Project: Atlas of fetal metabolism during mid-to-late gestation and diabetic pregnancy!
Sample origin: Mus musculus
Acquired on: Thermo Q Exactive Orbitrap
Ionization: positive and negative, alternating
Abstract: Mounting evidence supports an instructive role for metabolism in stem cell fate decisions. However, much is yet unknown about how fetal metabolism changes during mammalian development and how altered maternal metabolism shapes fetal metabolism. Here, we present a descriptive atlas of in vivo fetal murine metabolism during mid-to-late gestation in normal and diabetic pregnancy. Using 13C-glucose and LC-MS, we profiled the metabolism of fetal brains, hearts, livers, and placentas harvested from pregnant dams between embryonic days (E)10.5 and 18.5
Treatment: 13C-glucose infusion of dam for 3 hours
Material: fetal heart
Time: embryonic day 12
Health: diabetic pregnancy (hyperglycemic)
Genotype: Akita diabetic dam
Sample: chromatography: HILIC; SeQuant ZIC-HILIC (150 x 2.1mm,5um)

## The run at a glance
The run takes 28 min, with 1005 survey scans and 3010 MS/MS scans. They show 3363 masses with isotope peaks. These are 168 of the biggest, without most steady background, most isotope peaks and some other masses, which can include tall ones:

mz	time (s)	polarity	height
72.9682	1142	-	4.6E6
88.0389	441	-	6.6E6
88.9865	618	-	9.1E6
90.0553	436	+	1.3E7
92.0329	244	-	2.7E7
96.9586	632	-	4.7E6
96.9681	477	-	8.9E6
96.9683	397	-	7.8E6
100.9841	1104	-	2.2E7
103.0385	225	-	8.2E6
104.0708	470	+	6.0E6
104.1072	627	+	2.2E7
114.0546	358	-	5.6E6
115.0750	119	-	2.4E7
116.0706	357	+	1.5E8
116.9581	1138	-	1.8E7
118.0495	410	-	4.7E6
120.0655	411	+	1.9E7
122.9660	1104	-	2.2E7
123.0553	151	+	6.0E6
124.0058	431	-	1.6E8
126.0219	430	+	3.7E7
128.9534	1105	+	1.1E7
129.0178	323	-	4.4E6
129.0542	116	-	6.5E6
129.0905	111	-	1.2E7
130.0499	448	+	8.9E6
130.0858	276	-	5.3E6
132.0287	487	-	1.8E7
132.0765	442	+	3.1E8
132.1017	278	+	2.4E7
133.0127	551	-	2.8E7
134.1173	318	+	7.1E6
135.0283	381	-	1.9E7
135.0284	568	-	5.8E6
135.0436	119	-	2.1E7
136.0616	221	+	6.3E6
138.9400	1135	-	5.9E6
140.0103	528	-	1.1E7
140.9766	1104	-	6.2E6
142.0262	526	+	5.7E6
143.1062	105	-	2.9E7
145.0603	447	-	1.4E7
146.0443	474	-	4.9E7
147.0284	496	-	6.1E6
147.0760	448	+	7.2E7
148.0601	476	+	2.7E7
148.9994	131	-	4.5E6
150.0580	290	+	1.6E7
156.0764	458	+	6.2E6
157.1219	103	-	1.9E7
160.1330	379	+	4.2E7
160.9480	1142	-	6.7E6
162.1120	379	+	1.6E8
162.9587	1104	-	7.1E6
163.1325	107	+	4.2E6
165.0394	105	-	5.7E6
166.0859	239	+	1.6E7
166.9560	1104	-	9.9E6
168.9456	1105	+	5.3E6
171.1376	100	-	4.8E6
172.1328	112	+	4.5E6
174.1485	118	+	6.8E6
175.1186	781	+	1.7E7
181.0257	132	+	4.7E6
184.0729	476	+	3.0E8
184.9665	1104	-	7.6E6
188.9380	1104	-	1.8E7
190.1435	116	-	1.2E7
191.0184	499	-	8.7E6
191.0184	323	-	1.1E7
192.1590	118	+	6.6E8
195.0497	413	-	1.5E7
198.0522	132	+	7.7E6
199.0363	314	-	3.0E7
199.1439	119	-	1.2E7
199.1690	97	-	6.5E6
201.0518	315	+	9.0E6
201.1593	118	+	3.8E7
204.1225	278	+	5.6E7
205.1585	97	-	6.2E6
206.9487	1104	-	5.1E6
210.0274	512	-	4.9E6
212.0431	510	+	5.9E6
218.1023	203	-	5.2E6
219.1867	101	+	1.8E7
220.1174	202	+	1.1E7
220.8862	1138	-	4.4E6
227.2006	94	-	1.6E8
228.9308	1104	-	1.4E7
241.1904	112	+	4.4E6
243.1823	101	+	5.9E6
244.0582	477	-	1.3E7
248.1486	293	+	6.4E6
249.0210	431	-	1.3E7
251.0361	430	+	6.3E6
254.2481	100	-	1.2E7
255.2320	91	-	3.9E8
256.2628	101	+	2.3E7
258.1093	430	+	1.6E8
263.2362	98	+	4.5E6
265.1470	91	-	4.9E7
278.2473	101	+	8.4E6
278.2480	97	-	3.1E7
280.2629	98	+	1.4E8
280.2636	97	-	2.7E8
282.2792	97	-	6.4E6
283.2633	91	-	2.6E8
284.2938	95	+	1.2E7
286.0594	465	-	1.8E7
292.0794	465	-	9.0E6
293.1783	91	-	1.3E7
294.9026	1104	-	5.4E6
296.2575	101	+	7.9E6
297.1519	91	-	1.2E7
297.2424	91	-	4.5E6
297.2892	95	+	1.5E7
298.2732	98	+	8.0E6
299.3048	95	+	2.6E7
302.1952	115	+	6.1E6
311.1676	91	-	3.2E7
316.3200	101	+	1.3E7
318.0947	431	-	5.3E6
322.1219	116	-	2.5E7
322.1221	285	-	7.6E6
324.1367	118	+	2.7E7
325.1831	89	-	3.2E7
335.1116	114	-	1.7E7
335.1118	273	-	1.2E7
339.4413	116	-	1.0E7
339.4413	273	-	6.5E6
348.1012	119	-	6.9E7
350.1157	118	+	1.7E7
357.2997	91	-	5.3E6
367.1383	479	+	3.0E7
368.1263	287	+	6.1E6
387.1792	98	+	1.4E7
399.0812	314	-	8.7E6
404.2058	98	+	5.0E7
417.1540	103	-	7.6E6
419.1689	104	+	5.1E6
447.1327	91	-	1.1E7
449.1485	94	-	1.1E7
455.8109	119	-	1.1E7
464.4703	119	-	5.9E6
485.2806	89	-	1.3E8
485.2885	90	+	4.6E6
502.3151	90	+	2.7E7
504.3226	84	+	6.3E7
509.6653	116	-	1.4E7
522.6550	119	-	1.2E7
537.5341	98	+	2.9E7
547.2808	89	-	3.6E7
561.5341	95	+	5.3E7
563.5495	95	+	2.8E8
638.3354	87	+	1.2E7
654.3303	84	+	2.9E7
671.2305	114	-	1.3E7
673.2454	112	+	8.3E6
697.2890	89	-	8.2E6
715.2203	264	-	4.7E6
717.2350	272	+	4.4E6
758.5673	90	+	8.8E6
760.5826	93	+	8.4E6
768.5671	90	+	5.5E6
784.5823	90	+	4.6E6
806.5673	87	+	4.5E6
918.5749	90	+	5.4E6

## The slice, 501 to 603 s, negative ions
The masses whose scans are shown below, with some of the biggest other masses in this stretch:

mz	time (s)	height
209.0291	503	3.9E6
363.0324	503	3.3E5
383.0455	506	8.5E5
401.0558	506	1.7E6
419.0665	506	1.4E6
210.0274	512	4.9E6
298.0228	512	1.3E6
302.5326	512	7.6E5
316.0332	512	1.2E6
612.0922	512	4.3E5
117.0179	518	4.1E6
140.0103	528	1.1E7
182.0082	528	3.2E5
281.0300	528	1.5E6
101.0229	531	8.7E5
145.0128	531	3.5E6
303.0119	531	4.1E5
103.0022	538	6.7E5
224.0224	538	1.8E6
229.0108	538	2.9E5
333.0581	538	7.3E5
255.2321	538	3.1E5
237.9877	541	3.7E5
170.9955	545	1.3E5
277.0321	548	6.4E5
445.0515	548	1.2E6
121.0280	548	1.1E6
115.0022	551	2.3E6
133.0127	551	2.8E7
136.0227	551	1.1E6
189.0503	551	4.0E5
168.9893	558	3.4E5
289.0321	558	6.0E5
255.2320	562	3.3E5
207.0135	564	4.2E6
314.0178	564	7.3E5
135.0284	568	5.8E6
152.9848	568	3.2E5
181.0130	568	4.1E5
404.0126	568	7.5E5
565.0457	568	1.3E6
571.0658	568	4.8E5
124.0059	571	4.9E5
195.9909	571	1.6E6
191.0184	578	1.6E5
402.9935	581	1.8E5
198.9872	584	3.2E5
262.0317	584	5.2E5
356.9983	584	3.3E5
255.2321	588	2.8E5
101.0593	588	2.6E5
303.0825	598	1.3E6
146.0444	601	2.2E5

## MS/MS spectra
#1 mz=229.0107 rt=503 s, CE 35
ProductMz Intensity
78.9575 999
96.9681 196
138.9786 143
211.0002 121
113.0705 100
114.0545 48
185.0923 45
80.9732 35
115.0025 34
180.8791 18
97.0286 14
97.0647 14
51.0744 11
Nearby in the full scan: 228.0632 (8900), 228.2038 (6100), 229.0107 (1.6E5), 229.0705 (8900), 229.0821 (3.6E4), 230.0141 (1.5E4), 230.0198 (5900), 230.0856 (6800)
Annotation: Composition C5H10O8P-; not identified further. A better scan would help confirm this. Much of the strong signal is not assigned to this ion.

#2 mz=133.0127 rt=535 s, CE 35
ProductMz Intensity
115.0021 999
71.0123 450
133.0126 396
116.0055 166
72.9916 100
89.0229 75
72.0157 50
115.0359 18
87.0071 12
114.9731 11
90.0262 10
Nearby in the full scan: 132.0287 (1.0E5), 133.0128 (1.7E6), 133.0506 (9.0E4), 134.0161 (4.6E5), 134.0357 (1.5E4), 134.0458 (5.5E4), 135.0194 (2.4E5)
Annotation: Mass differences fit H2O to 115.0021, C2H4O2 to 72.9916. Formula: undetermined. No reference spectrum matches.

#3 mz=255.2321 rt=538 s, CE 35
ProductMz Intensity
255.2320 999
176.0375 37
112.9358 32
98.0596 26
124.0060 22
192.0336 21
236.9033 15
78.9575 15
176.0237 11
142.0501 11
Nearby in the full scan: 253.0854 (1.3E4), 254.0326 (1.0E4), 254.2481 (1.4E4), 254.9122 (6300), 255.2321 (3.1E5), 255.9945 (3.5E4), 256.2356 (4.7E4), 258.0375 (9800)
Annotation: Tentative composition C16H31O2-.

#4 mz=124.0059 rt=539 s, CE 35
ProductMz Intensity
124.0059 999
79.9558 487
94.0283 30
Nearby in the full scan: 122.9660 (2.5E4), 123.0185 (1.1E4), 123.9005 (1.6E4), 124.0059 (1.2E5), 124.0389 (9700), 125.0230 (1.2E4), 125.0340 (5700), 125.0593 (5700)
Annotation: Reads as inorganic or metal-containing ion. A better scan would help confirm this. (p = 0.78)

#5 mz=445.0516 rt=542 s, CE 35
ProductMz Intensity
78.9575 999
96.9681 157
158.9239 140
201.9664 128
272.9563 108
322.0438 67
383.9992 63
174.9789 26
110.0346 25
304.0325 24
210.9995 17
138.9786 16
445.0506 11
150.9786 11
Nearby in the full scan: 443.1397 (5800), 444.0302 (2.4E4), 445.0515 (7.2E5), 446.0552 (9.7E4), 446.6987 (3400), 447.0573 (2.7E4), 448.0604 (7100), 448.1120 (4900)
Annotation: [M-H]- of C11H20N4O11P2, probably Cdp-ethanolamine, NCCOP(=O)(O)OP(=O)(O)OCC1OC(n2ccc(N)nc2=O)C(O)C1O. Much of the strong signal is not assigned to this ion.

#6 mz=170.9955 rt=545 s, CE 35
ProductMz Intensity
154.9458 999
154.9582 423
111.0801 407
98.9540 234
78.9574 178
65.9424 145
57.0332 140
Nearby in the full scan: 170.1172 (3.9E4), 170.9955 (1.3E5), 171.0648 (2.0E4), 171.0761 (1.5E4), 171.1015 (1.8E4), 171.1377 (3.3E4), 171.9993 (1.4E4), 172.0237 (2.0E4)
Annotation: Reads as inorganic or metal-containing ion. (p = 0.80)

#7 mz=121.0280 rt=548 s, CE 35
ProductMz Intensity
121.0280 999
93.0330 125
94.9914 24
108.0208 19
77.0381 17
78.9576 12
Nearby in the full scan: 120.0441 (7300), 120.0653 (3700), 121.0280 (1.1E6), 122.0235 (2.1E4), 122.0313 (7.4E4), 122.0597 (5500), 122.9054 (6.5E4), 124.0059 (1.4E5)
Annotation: Mass differences fit CO to 93.0330, CO2 to 77.0381. Formula: undetermined. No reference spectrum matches.

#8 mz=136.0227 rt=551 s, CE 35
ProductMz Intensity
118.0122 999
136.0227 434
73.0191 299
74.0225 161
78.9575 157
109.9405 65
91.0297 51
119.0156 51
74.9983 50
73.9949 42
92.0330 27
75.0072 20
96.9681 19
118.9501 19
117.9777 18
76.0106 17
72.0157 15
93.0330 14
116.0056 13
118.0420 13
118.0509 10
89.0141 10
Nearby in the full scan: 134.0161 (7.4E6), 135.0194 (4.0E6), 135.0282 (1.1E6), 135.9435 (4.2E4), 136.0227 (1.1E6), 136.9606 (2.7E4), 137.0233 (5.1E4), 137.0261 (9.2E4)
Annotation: Mass differences fit H2O to 118.0122. Formula: undetermined. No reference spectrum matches.

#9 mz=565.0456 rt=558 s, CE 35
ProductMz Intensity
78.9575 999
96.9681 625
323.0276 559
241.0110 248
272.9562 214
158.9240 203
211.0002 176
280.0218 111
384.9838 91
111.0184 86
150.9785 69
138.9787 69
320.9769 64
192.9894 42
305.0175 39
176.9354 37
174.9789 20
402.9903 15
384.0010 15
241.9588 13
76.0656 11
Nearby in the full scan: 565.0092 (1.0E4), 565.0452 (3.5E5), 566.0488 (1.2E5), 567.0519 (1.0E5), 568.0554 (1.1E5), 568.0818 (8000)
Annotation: Composition C15H23N2O17P2-; not identified further. A better scan would help confirm this. Much of the strong signal is not assigned to this ion.

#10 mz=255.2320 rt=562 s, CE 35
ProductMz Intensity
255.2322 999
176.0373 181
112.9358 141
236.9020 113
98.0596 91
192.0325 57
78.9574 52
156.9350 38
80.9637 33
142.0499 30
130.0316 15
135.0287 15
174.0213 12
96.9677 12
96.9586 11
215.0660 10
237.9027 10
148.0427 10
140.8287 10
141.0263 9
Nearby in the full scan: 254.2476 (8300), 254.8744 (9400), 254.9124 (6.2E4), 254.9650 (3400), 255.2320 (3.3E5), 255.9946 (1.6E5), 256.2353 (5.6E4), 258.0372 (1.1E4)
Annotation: Tentative composition C16H31O2-.

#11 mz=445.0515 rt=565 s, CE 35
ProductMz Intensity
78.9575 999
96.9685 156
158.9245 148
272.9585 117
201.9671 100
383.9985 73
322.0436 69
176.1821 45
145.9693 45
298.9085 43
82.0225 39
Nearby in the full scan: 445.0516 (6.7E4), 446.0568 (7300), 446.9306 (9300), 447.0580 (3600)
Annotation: [M-H]- of C11H20N4O11P2, probably Cdp-ethanolamine, NCCOP(=O)(O)OP(=O)(O)OCC1OC(n2ccc(N)nc2=O)C(O)C1O. Much of the strong signal is not assigned to this ion.

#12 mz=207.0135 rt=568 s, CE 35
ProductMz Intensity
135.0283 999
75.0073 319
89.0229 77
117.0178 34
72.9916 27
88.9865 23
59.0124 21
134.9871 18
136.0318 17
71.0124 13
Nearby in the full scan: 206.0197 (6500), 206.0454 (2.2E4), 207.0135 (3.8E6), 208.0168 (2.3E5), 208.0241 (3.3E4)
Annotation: Tentative composition C6H7O8-. A better scan would help confirm this. Much of the strong signal is not assigned to this ion.

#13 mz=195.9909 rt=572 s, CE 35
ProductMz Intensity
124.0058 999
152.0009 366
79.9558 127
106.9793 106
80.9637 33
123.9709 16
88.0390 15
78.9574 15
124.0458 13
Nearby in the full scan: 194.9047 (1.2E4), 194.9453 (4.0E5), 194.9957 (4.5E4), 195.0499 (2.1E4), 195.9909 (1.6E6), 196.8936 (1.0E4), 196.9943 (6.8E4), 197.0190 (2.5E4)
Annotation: C4H6NO6S-; most likely C4H7NO6S as [M-H]-. No structure assigned. Much of the strong signal is not assigned to this ion.

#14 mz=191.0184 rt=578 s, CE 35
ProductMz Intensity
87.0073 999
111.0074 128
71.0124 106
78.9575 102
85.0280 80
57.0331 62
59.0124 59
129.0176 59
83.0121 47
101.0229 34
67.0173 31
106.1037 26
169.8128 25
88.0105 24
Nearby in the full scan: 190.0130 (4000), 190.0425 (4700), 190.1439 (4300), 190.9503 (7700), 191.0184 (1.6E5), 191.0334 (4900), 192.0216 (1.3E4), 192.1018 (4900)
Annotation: C6H7O7-; most likely C6H8O7 as [M-H]-. No structure assigned.

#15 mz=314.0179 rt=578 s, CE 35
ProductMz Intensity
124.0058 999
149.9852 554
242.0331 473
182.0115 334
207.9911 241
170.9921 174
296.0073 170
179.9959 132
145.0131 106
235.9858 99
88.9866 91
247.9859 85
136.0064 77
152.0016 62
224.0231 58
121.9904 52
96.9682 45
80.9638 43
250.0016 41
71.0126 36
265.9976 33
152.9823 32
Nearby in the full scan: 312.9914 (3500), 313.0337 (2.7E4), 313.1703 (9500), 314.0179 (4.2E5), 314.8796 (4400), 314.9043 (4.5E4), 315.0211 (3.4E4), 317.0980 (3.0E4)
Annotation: Composition C8H12NO10S-; not identified further.

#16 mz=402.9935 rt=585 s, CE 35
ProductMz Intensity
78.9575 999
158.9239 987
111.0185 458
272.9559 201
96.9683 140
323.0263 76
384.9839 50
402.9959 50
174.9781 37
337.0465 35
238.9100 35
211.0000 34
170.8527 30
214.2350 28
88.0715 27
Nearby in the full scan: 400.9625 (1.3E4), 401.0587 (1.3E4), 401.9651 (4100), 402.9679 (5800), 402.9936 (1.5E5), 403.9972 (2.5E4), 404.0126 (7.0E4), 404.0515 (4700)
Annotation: Composition C9H13N2O12P2-; not identified further. Much of the strong signal is not assigned to this ion.

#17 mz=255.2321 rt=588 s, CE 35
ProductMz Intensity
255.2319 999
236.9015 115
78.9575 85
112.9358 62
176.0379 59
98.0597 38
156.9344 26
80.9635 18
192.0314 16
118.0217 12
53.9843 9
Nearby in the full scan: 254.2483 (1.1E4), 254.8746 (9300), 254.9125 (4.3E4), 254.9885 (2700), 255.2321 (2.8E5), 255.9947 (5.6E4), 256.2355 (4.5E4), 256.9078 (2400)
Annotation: Tentative composition C16H31O2-.

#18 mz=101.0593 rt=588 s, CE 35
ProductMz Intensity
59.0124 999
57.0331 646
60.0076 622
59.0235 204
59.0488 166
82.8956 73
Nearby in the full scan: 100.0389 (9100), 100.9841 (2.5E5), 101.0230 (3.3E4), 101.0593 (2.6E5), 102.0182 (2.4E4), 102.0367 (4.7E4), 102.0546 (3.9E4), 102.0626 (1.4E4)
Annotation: Mass differences fit C3H6 to 59.0124. Formula: undetermined. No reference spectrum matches. The spectrum may be mixed.

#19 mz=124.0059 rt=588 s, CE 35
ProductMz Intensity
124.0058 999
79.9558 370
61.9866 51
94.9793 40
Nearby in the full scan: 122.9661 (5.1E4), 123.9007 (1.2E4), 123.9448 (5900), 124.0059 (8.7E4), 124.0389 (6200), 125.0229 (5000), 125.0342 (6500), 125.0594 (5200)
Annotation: Reads as inorganic or metal-containing ion. (p = 0.80)

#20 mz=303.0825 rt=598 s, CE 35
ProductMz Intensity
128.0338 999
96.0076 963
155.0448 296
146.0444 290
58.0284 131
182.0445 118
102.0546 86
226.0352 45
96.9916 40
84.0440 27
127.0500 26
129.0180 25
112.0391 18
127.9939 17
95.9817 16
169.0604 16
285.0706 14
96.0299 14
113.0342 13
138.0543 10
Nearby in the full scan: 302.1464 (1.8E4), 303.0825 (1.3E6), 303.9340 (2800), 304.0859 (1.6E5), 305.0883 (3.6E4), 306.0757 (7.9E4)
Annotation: Likely spaglumic acid, CC(=O)NC(CC(=O)O)C(=O)NC(CCC(=O)O)C(=O)O or a close isomer (C11H16N2O8, [M-H]-).

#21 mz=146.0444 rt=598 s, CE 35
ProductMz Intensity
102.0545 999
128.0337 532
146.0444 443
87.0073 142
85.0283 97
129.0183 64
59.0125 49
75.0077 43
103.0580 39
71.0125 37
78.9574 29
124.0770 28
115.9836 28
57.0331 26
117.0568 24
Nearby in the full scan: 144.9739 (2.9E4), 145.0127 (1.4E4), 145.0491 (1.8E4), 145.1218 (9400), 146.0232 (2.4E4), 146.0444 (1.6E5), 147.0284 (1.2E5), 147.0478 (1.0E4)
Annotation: Mass differences fit H2O to 128.0337, CO2 to 102.0545. Formula: undetermined. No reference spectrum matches.

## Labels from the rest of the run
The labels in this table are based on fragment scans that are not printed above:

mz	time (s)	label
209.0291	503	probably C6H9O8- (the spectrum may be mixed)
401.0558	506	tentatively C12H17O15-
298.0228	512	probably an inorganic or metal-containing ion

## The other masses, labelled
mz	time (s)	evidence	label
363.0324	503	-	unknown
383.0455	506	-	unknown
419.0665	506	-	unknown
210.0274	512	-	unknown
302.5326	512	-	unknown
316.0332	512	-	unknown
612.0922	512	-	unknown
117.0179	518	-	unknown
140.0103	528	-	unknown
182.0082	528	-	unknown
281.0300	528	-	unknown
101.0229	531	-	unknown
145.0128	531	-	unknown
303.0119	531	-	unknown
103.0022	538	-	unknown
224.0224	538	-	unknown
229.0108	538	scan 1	probably C5H10O8P- (the spectrum may be mixed)
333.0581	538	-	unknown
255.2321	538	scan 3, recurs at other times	tentatively C16H31O2- (perhaps background, or a peak's tail)
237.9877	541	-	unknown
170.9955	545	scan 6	probably an inorganic or metal-containing ion
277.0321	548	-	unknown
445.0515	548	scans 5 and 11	likely Cdp-ethanolamine, C11H20N4O11P2 [M-H]- (the spectrum may be mixed)
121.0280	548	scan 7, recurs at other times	unknown (perhaps background, or a peak's tail)
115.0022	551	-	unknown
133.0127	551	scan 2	unknown
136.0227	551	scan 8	unknown
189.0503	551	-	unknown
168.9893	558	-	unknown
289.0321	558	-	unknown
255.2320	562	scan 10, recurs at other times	tentatively C16H31O2- (perhaps background, or a peak's tail)
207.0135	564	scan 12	tentatively C6H7O8- (the spectrum may be mixed)
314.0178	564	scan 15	probably C8H12NO10S-
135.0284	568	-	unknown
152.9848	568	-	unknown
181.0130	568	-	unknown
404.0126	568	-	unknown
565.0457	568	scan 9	probably C15H23N2O17P2- (the spectrum may be mixed)
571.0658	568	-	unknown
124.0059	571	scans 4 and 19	probably an inorganic or metal-containing ion
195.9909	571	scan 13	probably C4H7NO6S [M-H]- (the spectrum may be mixed)
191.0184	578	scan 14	probably C6H8O7 [M-H]-
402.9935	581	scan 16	probably C9H13N2O12P2- (the spectrum may be mixed)
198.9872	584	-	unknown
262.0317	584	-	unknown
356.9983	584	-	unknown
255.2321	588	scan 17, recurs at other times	tentatively C16H31O2- (perhaps background, or a peak's tail)
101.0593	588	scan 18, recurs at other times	unknown (perhaps background, or a peak's tail)
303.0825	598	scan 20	likely spaglumic acid or an isomer, C11H16N2O8 [M-H]-
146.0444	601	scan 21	unknown